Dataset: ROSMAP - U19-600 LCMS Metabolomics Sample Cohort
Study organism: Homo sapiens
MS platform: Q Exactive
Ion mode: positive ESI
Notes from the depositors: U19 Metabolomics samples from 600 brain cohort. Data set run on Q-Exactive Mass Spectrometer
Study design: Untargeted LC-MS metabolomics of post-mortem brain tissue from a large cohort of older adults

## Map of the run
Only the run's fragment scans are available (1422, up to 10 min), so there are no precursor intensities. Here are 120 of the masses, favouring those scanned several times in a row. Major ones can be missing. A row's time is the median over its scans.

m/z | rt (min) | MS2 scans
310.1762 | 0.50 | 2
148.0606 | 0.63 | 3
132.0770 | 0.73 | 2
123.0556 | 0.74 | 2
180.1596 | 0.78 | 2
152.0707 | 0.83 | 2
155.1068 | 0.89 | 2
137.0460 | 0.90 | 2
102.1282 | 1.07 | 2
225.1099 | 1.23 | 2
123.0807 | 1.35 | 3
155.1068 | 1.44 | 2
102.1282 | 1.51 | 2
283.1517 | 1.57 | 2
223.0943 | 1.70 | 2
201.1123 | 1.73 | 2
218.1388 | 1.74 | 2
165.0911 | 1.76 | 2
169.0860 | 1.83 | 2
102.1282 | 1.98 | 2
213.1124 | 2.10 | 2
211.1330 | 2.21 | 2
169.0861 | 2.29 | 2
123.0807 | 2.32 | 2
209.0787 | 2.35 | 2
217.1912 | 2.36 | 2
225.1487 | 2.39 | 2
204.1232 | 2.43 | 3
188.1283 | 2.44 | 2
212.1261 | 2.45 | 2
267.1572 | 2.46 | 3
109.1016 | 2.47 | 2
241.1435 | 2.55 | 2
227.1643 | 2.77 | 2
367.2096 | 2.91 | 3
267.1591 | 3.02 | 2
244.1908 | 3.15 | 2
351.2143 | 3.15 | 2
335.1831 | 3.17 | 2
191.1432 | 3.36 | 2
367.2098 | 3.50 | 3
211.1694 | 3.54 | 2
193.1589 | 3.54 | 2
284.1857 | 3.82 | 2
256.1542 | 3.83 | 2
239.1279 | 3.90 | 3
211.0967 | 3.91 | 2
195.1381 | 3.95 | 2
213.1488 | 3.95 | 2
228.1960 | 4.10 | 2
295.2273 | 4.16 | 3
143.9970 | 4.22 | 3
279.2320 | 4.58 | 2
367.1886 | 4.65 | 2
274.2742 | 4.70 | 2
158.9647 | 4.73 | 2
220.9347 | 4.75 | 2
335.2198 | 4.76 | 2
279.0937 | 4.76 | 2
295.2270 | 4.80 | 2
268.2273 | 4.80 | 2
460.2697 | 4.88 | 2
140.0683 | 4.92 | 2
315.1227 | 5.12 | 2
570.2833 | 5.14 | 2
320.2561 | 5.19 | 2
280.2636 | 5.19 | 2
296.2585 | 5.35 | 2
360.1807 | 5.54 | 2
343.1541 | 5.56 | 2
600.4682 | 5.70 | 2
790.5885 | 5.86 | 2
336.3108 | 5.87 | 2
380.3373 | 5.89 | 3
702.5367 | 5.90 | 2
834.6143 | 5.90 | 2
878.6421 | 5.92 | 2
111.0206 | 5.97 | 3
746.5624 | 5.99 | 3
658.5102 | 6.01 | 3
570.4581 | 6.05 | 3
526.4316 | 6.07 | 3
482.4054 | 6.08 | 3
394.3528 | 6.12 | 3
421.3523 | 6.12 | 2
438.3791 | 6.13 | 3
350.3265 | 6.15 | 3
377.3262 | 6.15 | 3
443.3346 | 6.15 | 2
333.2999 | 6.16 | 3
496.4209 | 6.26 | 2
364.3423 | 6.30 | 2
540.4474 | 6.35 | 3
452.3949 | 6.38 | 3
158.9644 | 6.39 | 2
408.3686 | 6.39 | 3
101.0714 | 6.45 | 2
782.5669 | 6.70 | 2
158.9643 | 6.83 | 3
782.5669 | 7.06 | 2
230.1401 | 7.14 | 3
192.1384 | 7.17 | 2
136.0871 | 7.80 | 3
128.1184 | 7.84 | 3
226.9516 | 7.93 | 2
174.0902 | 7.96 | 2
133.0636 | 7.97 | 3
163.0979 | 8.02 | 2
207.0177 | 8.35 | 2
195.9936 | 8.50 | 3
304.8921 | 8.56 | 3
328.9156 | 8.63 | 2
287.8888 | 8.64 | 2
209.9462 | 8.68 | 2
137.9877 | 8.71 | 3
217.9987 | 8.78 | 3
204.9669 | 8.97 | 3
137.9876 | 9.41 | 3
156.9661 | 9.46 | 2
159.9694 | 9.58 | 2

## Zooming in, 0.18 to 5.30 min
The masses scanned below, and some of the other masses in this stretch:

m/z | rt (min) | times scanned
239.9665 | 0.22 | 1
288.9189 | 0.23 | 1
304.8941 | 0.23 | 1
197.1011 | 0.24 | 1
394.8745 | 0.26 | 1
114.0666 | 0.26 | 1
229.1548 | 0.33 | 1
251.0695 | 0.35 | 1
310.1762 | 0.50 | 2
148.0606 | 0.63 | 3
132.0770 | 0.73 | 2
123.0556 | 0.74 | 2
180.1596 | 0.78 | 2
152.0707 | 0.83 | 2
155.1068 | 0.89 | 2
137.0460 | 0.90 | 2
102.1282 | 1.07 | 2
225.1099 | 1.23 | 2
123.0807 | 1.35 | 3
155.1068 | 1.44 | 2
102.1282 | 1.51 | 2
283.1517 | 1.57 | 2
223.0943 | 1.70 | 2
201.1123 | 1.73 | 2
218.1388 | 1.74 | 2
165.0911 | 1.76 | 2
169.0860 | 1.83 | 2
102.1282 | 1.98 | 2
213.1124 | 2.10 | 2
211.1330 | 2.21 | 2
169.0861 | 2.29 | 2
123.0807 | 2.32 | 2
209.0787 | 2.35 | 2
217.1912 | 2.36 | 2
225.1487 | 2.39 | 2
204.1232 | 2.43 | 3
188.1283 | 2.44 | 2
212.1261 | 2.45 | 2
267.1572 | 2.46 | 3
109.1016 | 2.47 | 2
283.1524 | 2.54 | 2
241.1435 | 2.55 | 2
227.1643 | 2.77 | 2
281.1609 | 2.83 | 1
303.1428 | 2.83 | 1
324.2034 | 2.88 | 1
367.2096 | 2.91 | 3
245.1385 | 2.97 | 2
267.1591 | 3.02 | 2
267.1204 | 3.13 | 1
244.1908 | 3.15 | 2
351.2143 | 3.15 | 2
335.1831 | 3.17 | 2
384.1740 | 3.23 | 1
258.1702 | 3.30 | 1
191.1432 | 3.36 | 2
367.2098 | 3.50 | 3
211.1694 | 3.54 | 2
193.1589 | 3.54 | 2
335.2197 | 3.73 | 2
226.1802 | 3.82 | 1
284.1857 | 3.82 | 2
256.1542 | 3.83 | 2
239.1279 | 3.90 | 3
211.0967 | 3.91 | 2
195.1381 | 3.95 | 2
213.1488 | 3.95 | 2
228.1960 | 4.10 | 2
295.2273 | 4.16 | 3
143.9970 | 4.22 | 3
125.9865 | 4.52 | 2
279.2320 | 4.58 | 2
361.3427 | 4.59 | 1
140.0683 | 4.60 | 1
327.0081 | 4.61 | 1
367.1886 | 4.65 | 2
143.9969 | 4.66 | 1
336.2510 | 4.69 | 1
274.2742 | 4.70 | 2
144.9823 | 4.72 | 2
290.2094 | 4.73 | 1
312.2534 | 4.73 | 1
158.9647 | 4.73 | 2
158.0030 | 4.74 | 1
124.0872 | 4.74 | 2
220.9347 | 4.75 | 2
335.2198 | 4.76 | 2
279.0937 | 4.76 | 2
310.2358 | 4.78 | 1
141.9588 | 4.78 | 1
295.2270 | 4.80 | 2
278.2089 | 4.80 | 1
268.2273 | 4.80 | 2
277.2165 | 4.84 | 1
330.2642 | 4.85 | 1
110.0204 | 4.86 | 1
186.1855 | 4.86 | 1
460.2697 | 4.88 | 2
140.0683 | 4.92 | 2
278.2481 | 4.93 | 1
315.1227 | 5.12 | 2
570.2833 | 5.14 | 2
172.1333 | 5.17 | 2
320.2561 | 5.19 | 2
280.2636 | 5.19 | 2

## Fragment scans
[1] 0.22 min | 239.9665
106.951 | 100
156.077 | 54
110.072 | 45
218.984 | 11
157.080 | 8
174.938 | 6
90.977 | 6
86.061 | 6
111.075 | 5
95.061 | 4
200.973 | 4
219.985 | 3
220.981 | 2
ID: No confident formula. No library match.

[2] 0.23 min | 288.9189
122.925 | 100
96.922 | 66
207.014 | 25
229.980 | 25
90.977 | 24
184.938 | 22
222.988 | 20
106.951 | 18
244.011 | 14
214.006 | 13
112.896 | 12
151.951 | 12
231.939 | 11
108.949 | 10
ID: Likely inorganic or metal-containing ion. Estimated probability 0.80.

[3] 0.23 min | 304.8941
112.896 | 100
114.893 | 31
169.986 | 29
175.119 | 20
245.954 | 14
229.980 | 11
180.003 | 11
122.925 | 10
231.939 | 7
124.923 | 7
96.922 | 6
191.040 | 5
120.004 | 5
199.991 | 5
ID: Likely inorganic or metal-containing ion. This scan alone may not settle the call. Estimated probability 0.64.

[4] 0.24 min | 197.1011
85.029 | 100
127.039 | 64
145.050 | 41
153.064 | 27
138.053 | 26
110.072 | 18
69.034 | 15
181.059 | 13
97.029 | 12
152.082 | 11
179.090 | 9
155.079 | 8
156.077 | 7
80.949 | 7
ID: No confident formula. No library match.

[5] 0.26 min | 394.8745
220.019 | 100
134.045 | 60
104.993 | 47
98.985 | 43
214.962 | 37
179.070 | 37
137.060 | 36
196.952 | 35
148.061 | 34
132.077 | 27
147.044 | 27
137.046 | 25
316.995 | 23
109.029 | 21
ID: Small ions: 148.061 C5H10NO4+, 137.060 C8H9O2+, 137.046 C5H5N4O+, 109.029 C6H5O2+. No confident formula. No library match.

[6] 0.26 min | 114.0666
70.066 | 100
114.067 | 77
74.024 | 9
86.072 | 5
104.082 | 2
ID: Ion formula probably C4H8N3O+.

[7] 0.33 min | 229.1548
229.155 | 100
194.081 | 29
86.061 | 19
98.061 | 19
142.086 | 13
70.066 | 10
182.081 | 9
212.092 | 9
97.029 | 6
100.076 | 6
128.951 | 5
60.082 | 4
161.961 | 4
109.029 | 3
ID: Ion formula probably C11H21N2O3+. Estimated probability 0.59.
Peak formulas, by exact mass:
- 60.082 = C3H10N+
- 70.066 = C4H8N+
- 86.061 = C4H8NO+
- 97.029 = C5H5O2+
- 98.061 = C5H8NO+
- 100.076 = C5H10NO+
- 109.029 = C6H5O2+
- 142.086 = C7H12NO2+ (C4H9NO lost)
- 229.155 = precursor

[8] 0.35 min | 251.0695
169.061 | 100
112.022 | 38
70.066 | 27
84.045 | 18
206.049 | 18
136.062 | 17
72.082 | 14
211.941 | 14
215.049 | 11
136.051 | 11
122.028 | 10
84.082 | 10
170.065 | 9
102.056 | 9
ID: C8H15N2O5S+; most likely C8H14N2O5S as [M+H]+. No structure assigned. Estimated probability 0.89. Likely class: Carboxylic acids and derivatives. This scan alone may not settle the call.
Peak formulas, by exact mass:
- 70.066 = C4H8N+
- 72.082 = C4H10N+
- 84.045 = C4H6NO+
- 84.082 = C5H10N+
- 102.056 = C4H8NO2+
- 112.022 = C5H6NS+
- 122.028 = C3H8NO2S+
- 169.061 = C7H9N2O3+
- 206.049 = C7H12NO4S+ (CH3NO lost)
- 215.049 = C8H11N2O3S+ (2 H2O lost)

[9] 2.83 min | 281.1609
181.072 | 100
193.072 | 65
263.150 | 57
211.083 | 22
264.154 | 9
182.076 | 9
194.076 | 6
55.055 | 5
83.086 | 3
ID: Likely Lisofylline, CC(O)CCCCn1c(=O)c2c(ncn2C)n(C)c1=O (C13H20N4O3, [M+H]+). Estimated probability 0.73. Likely class: Imidazopyrimidines.
Peak formulas, by exact mass:
- 55.055 = C4H7+
- 181.072 = C7H9N4O2+
- 193.072 = C8H9N4O2+ (C5H12O lost)
- 211.083 = C8H11N4O3+ (C5H10 lost)
- 263.150 = C13H19N4O2+ (H2O lost)
Chance of each structure for C13H20N4O3 [M+H]+:
- Lisofylline, CC(O)CCCCn1c(=O)c2c(ncn2C)n(C)c1=O (0.73)
- Cc1cnc2n(C)c(=O)n(CCCCC(C)O)c(=O)n12 (0.04)
- 1-(5-hydroxyhexyl)-3,8-dimethyl-7H-purine-2,6-dione, Cc1nc2c([nH]1)c(=O)n(CCCCC(C)O)c(=O)n2C (0.04)
- not listed (0.19)

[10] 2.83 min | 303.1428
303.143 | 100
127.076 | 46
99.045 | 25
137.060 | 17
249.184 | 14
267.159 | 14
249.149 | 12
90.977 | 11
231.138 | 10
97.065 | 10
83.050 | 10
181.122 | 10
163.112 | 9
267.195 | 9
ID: Elutes with scan 9, and together they fit one molecule, C13H20N4O3, as [M+H]+ there and [M+Na]+ here. [M+Na]+ of C13H20N4O3; best candidate, uncertain: Lisofylline, CC(O)CCCCn1c(=O)c2c(ncn2C)n(C)c1=O. Estimated probability 0.68. Likely class: Imidazopyrimidines. Another ion of the same compound would help confirm this.
Peak formulas, by exact mass:
- 83.050 = C5H7O+
- 97.065 = C6H9O+
- 99.045 = C5H7O2+
- 127.076 = C7H11O2+
- 137.060 = C8H9O2+
- 163.112 = C11H15O+
- 181.122 = C11H17O2+
- 231.138 = C13H17N3O+•
- 303.143 = precursor

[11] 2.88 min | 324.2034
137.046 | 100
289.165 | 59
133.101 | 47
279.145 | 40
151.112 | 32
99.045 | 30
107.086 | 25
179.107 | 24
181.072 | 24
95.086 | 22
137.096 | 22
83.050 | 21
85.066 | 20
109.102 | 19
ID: Precursor loses C2H7N to 279.145. Small ions: 137.096 C9H13O+, 137.046 C5H5N4O+, 133.101 C10H13+, 109.102 C8H13+, 107.086 C8H11+, 99.045 C5H7O2+, 95.086 C7H11+, 85.066 C5H9O+, 83.050 C5H7O+. No confident formula. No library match.

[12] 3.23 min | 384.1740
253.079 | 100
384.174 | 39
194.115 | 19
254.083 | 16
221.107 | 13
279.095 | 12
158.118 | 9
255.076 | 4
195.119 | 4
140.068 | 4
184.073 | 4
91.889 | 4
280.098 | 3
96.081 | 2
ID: Small ions: 158.118 C8H16NO2+. No confident formula. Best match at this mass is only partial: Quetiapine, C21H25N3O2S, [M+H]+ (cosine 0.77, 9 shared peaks).

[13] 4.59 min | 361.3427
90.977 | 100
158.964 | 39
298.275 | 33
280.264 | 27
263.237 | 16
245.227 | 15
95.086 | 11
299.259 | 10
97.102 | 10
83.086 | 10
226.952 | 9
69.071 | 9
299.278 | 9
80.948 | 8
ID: Small ions: 97.102 C7H13+, 95.086 C7H11+, 83.086 C6H11+. No confident formula. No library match.

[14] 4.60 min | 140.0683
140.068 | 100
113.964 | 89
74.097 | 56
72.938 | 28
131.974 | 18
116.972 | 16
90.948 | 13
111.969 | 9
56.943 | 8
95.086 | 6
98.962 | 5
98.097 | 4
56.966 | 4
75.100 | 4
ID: No confident formula. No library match.

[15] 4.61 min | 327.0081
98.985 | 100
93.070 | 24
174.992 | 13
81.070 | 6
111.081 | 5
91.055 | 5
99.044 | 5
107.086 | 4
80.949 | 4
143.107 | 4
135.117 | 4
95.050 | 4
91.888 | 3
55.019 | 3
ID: Ion formula probably C9H19Cl3O4P+.

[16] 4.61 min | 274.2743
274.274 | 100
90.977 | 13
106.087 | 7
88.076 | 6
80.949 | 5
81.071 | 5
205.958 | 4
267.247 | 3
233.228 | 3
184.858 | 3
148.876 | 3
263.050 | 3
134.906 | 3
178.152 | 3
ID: Ion formula probably C16H36NO2+.

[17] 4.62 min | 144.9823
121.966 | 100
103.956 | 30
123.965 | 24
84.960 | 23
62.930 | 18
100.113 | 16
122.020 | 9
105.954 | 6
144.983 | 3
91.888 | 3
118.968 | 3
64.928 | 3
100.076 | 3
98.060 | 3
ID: Likely inorganic or metal-containing ion. Estimated probability 0.80.

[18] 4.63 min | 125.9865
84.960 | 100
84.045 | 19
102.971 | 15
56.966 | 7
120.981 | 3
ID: Reads as calcium adduct ion (CaC3H4NO2+). Estimated probability 0.65.

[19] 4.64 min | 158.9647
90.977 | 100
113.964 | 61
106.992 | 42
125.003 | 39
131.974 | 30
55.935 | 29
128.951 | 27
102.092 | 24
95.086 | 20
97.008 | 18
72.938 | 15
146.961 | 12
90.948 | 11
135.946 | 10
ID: Likely salt cluster ion. This scan alone may not settle the call. Estimated probability 0.78.

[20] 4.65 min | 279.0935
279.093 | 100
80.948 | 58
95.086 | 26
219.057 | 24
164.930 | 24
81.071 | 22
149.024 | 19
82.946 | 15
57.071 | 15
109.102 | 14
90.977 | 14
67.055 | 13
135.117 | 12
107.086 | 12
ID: Ion formula probably C18H16OP+.

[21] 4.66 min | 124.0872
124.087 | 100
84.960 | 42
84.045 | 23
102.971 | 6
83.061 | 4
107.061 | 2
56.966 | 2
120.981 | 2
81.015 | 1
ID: Composition C6H10N3+; not identified further. This scan alone may not settle the call.

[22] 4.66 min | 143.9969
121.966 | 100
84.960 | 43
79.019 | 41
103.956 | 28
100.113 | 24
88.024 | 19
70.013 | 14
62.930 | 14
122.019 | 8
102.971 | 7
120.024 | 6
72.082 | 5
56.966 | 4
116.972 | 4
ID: Small ions: 79.019 C5H3O+. No confident formula. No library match.

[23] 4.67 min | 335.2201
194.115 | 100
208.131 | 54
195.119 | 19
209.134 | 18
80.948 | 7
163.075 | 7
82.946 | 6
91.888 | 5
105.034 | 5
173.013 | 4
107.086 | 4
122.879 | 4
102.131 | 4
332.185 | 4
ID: Ion formula probably C18H32NaO4+. Another ion of the same compound would help confirm this. Much of the strong signal is not assigned to this ion.

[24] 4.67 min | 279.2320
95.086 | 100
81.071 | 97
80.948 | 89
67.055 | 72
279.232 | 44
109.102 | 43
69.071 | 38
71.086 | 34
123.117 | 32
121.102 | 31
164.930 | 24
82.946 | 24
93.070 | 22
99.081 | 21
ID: A weak lead: FA 18:2;O, C18H32O3, [M+H-H2O]+. Estimated probability 0.54.
Peak formulas, by exact mass:
- 67.055 = C5H7+
- 69.071 = C5H9+
- 71.086 = C5H11+
- 81.071 = C6H9+
- 93.070 = C7H9+
- 95.086 = C7H11+
- 99.081 = C6H11O+
- 109.102 = C8H13+
- 121.102 = C9H13+
- 123.117 = C9H15+
- 279.232 = precursor

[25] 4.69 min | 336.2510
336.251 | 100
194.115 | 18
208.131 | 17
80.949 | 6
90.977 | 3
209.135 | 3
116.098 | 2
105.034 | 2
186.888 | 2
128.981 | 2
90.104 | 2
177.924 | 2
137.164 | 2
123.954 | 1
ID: Composition C18H35NNaO3+; not identified further. This scan alone may not settle the call. Estimated probability 0.92.
Peak formulas, by exact mass:
- 105.034 = C7H5O+
- 194.115 = C9H17NNaO2+
- 208.131 = C10H19NNaO2+
- 336.251 = precursor
Chance of each structure for C18H35NO3 [M+Na]+:
- N-palmitoylglycine, CCCCCCCCCCCCCCCC(=O)NCC(=O)O (0.13)
- 2-(dodecanoylamino)-4-methylpentanoic acid, CCCCCCCCCCCC(=O)NC(CC(C)C)C(=O)O (0.03)
- GABA-C14:0, CCCCCCCCCCCCCC(=O)NCCCC(=O)O (0.03)
- not listed (0.81)

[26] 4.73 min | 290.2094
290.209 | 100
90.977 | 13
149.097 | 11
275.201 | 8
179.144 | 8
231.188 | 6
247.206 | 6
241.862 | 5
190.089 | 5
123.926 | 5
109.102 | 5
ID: Ion formula probably C16H29NNaO2+. This scan alone may not settle the call.

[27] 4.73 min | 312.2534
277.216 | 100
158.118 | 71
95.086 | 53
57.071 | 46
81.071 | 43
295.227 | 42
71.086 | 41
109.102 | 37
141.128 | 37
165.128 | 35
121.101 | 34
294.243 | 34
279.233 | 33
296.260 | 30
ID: Composition C18H34NO3+; not identified further. Estimated probability 1.00.
Peak formulas, by exact mass:
- 57.071 = C4H9+
- 71.086 = C5H11+
- 81.071 = C6H9+
- 95.086 = C7H11+
- 109.102 = C8H13+
- 121.101 = C9H13+
- 141.128 = C9H17O+
- 158.118 = C8H16NO2+
- 165.128 = C11H17O+
- 277.216 = C18H29O2+ (H2O + NH3 lost)
- 294.243 = C18H32NO2+ (H2O lost)
- 295.227 = C18H31O3+ (NH3 lost)

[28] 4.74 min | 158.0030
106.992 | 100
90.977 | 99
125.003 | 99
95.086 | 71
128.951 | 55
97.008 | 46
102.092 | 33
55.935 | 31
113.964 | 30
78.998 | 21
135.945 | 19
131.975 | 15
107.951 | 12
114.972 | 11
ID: No confident formula. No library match.

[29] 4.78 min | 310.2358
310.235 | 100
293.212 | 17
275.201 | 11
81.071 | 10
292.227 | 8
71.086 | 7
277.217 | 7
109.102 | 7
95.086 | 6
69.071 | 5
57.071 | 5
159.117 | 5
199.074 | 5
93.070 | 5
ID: Composition C16H33NNaO3+; not identified further. Another ion of the same compound would help confirm this.

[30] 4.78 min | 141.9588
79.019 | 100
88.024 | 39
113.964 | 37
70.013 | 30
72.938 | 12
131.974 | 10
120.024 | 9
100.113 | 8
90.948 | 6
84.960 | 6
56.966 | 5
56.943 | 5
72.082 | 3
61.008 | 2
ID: Reads as iron adduct ion (FeC3H4NO2+). This scan alone may not settle the call. Estimated probability 0.95.

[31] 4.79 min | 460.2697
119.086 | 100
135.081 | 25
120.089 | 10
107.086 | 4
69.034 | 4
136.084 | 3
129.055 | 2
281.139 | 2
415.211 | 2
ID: Candidate ion formulas, none certain: C26H38NO6+ 0.82. Assuming C26H38NO6+: assigned product ions: 135.081 C9H11O+, 119.086 C9H11+, 107.086 C8H11+. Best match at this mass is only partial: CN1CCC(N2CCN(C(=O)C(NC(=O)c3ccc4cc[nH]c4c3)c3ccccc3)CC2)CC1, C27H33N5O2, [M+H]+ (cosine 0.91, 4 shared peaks).

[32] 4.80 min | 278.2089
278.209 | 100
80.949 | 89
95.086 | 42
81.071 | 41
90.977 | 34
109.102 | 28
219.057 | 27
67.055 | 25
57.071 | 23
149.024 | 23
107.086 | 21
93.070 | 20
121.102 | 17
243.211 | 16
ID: Composition C15H29NNaO2+; not identified further. Another ion of the same compound would help confirm this. Estimated probability 0.96.
Peak formulas, by exact mass:
- 57.071 = C4H9+
- 67.055 = C5H7+
- 81.071 = C6H9+
- 93.070 = C7H9+
- 95.086 = C7H11+
- 107.086 = C8H11+
- 109.102 = C8H13+
- 121.102 = C9H13+
- 278.209 = precursor

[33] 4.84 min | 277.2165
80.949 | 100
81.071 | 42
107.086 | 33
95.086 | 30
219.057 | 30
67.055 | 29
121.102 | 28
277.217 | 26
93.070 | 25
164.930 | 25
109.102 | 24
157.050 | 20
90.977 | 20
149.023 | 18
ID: Composition C18H29O2+; not identified further. Estimated probability 1.00.
Peak formulas, by exact mass:
- 67.055 = C5H7+
- 81.071 = C6H9+
- 93.070 = C7H9+
- 95.086 = C7H11+
- 107.086 = C8H11+
- 109.102 = C8H13+
- 121.102 = C9H13+
- 277.217 = precursor

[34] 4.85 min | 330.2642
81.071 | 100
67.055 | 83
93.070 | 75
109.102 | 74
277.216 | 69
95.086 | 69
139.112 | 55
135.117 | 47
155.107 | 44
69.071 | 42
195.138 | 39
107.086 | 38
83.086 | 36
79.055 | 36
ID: C18H36NO4+; most likely C18H32O4 as [M+NH4]+. No structure assigned. Estimated probability 0.99.
Peak formulas, by exact mass:
- 67.055 = C5H7+
- 69.071 = C5H9+
- 79.055 = C6H7+
- 81.071 = C6H9+
- 83.086 = C6H11+
- 93.070 = C7H9+
- 95.086 = C7H11+
- 107.086 = C8H11+
- 109.102 = C8H13+
- 135.117 = C10H15+
- 139.112 = C9H15O+
- 155.107 = C9H15O2+
- 277.216 = C18H29O2+ (2 H2O + NH3 lost)

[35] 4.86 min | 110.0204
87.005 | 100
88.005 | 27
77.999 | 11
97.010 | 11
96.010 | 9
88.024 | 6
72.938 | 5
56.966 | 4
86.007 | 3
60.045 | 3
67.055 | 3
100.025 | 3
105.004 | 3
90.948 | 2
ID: Likely inorganic or metal-containing ion. Estimated probability 0.91.

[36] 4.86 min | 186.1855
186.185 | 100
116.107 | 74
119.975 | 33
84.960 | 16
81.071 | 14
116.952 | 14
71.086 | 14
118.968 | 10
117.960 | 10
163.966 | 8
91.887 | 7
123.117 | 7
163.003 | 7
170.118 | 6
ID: [M+H]+ of C11H23NO; a weak lead is N-pentylhexanamide, CCCCCNC(=O)CCCCC or something close to it. Estimated probability 0.53.
Peak formulas, by exact mass:
- 71.086 = C5H11+
- 81.071 = C6H9+
- 116.107 = C6H14NO+ (C5H10 lost)
- 123.117 = C9H15+
- 186.185 = precursor
Chance of each structure for C11H23NO [M+H]+:
- N-pentylhexanamide, CCCCCNC(=O)CCCCC (0.10)
- CCC(C)CNC(=O)C(C)C(C)C (in silico) (0.05)
- N-[(2S)-2-methylbutyl]hexanamide, CCCCCC(=O)NCC(C)CC (0.03)
- not listed (0.82)

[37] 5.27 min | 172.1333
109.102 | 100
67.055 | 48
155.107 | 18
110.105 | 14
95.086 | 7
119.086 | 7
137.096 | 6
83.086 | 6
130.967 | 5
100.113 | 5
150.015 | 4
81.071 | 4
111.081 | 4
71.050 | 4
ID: C9H18NO2+; most likely C9H14O2 as [M+NH4]+. No structure assigned. Estimated probability 0.95.
Peak formulas, by exact mass:
- 67.055 = C5H7+
- 81.071 = C6H9+ (C3H9NO2 lost)
- 83.086 = C6H11+ (C3H7NO2 lost)
- 95.086 = C7H11+ (C2H7NO2 lost)
- 109.102 = C8H13+ (CH5NO2 lost)
- 111.081 = C7H11O+ (C2H7NO lost)
- 119.086 = C9H11+ (2 H2O + NH3 lost)
- 137.096 = C9H13O+ (H2O + NH3 lost)
- 155.107 = C9H15O2+ (NH3 lost)

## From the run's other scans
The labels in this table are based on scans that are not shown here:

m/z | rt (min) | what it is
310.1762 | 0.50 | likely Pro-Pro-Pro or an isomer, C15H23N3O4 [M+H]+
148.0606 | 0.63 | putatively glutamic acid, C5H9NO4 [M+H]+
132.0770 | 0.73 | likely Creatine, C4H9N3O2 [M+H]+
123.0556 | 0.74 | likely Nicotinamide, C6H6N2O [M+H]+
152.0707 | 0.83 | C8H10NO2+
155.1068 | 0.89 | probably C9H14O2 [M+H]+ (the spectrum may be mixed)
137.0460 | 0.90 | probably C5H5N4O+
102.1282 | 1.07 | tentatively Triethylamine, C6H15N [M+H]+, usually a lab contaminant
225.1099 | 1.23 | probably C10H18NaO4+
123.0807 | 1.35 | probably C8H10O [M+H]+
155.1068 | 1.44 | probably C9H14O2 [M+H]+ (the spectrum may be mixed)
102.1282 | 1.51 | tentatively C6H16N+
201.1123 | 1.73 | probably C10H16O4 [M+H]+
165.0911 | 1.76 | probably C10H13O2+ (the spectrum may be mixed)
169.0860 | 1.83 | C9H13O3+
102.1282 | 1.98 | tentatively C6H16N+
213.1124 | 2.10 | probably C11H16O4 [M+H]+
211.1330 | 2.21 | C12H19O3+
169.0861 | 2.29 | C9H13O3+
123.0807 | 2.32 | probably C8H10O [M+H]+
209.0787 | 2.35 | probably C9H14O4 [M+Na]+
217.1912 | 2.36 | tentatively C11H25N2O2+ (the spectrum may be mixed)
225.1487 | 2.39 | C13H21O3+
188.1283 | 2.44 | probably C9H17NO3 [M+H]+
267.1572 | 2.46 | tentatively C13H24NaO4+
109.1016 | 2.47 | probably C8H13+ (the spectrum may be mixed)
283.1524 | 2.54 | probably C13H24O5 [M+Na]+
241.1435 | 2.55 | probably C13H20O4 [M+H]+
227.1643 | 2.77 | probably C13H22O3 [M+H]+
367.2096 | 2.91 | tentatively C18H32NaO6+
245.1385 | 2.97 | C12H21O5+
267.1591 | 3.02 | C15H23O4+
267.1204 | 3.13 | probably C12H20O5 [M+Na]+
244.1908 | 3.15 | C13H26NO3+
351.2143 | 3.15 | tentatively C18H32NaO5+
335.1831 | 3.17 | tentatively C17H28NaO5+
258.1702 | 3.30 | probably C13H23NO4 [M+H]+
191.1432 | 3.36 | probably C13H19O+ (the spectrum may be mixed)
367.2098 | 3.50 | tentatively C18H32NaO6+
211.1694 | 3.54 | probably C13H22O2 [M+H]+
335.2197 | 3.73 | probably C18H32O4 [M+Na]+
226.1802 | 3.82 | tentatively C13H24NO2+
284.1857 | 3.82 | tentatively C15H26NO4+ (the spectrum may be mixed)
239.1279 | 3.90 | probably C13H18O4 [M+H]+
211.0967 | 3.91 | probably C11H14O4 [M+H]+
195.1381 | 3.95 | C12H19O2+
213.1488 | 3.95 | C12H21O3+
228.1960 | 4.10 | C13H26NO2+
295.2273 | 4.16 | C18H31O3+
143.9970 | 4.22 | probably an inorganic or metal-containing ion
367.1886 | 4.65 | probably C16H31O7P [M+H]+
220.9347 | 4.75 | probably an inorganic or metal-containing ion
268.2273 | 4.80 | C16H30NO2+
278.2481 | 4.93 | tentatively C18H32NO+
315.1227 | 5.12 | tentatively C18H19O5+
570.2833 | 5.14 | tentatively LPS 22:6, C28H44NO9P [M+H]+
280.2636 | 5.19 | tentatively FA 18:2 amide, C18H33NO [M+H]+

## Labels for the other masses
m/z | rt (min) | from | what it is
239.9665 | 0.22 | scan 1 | unknown
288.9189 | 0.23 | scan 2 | probably an inorganic or metal-containing ion
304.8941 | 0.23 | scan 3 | probably an inorganic or metal-containing ion
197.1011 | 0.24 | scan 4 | unknown
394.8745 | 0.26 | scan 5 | unknown
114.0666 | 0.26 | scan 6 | tentatively C4H8N3O+
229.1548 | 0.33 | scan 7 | tentatively C11H21N2O3+
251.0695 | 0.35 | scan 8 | probably C8H14N2O5S [M+H]+
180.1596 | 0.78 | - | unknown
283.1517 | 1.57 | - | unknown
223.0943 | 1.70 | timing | probably [M+Na]+ of the molecule that gives 201.1123 (C10H16O4)
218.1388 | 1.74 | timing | probably [M+NH4]+ of the molecule that gives 201.1123 (C10H16O4)
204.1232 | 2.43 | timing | probably [M+NH4]+ of the molecule that gives 209.0787 (C9H14O4)
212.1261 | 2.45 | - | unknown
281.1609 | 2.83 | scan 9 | likely Lisofylline, C13H20N4O3 [M+H]+
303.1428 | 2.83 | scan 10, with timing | probably [M+Na]+ of the molecule that gives 281.1609 (likely Lisofylline)
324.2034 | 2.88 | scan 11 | unknown
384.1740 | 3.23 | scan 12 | unknown
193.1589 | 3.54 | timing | probably [M+H-H2O]+ of the molecule that gives 211.1694 (C13H22O2)
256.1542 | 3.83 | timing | probably [M+NH4]+ of the molecule that gives 239.1279 (C13H18O4)
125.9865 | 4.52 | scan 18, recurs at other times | probably a calcium adduct ion (perhaps background, or a peak's tail)
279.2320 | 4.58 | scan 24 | tentatively FA 18:2;O, C18H32O3 [M+H-H2O]+
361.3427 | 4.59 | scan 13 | unknown
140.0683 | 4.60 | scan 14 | unknown
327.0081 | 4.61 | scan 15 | tentatively C9H19Cl3O4P+
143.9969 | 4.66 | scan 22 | unknown
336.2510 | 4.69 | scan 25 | probably C18H35NNaO3+
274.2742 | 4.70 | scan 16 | tentatively C16H36NO2+
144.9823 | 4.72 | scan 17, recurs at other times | probably an inorganic or metal-containing ion (perhaps background, or a peak's tail)
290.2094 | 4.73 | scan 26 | tentatively C16H29NNaO2+
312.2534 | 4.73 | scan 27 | C18H34NO3+
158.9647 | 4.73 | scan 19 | probably a salt cluster ion
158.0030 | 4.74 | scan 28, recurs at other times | unknown (perhaps background, or a peak's tail)
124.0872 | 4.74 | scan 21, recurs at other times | probably C6H10N3+ (perhaps background, or a peak's tail)
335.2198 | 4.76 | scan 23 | tentatively C18H32NaO4+ (the spectrum may be mixed)
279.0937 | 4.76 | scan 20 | tentatively C18H16OP+
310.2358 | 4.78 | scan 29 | probably C16H33NNaO3+
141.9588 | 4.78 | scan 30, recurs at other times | probably an iron adduct ion (perhaps background, or a peak's tail)
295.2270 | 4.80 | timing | probably [M+H-H2O]+ of the molecule that gives 330.2642 (C18H32O4)
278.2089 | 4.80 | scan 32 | probably C15H29NNaO2+
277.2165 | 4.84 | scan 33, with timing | probably [M+H-2H2O]+ of the molecule that gives 330.2642 (C18H32O4)
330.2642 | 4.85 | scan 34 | probably C18H32O4 [M+NH4]+
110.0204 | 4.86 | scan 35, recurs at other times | probably an inorganic or metal-containing ion (perhaps background, or a peak's tail)
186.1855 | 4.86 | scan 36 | tentatively N-pentylhexanamide or an isomer, C11H23NO [M+H]+
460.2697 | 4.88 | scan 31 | unknown
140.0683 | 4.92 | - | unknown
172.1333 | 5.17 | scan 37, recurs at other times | probably C9H14O2 [M+NH4]+ (perhaps background, or a peak's tail)
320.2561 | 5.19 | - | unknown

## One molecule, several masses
- At 1.73 min, 3 masses probably come from one molecule, C10H16O4: 201.1123 [M+H]+, 223.0943 [M+Na]+ and 218.1388 [M+NH4]+.
- At 2.35 min, 2 masses probably come from one molecule, C9H14O4: 209.0787 [M+Na]+ and 204.1232 [M+NH4]+.
- At 2.83 min, 2 masses probably come from one molecule, likely Lisofylline (C13H20N4O3): 281.1609 [M+H]+ and 303.1428 [M+Na]+.
- At 3.54 min, 2 masses probably come from one molecule, C13H22O2: 211.1694 [M+H]+ and 193.1589 [M+H-H2O]+.
- At 3.90 min, 2 masses probably come from one molecule, C13H18O4: 239.1279 [M+H]+ and 256.1542 [M+NH4]+.
- At 4.85 min, 3 masses probably come from one molecule, C18H32O4: 330.2642 [M+NH4]+, 295.2270 [M+H-H2O]+ and 277.2165 [M+H-2H2O]+.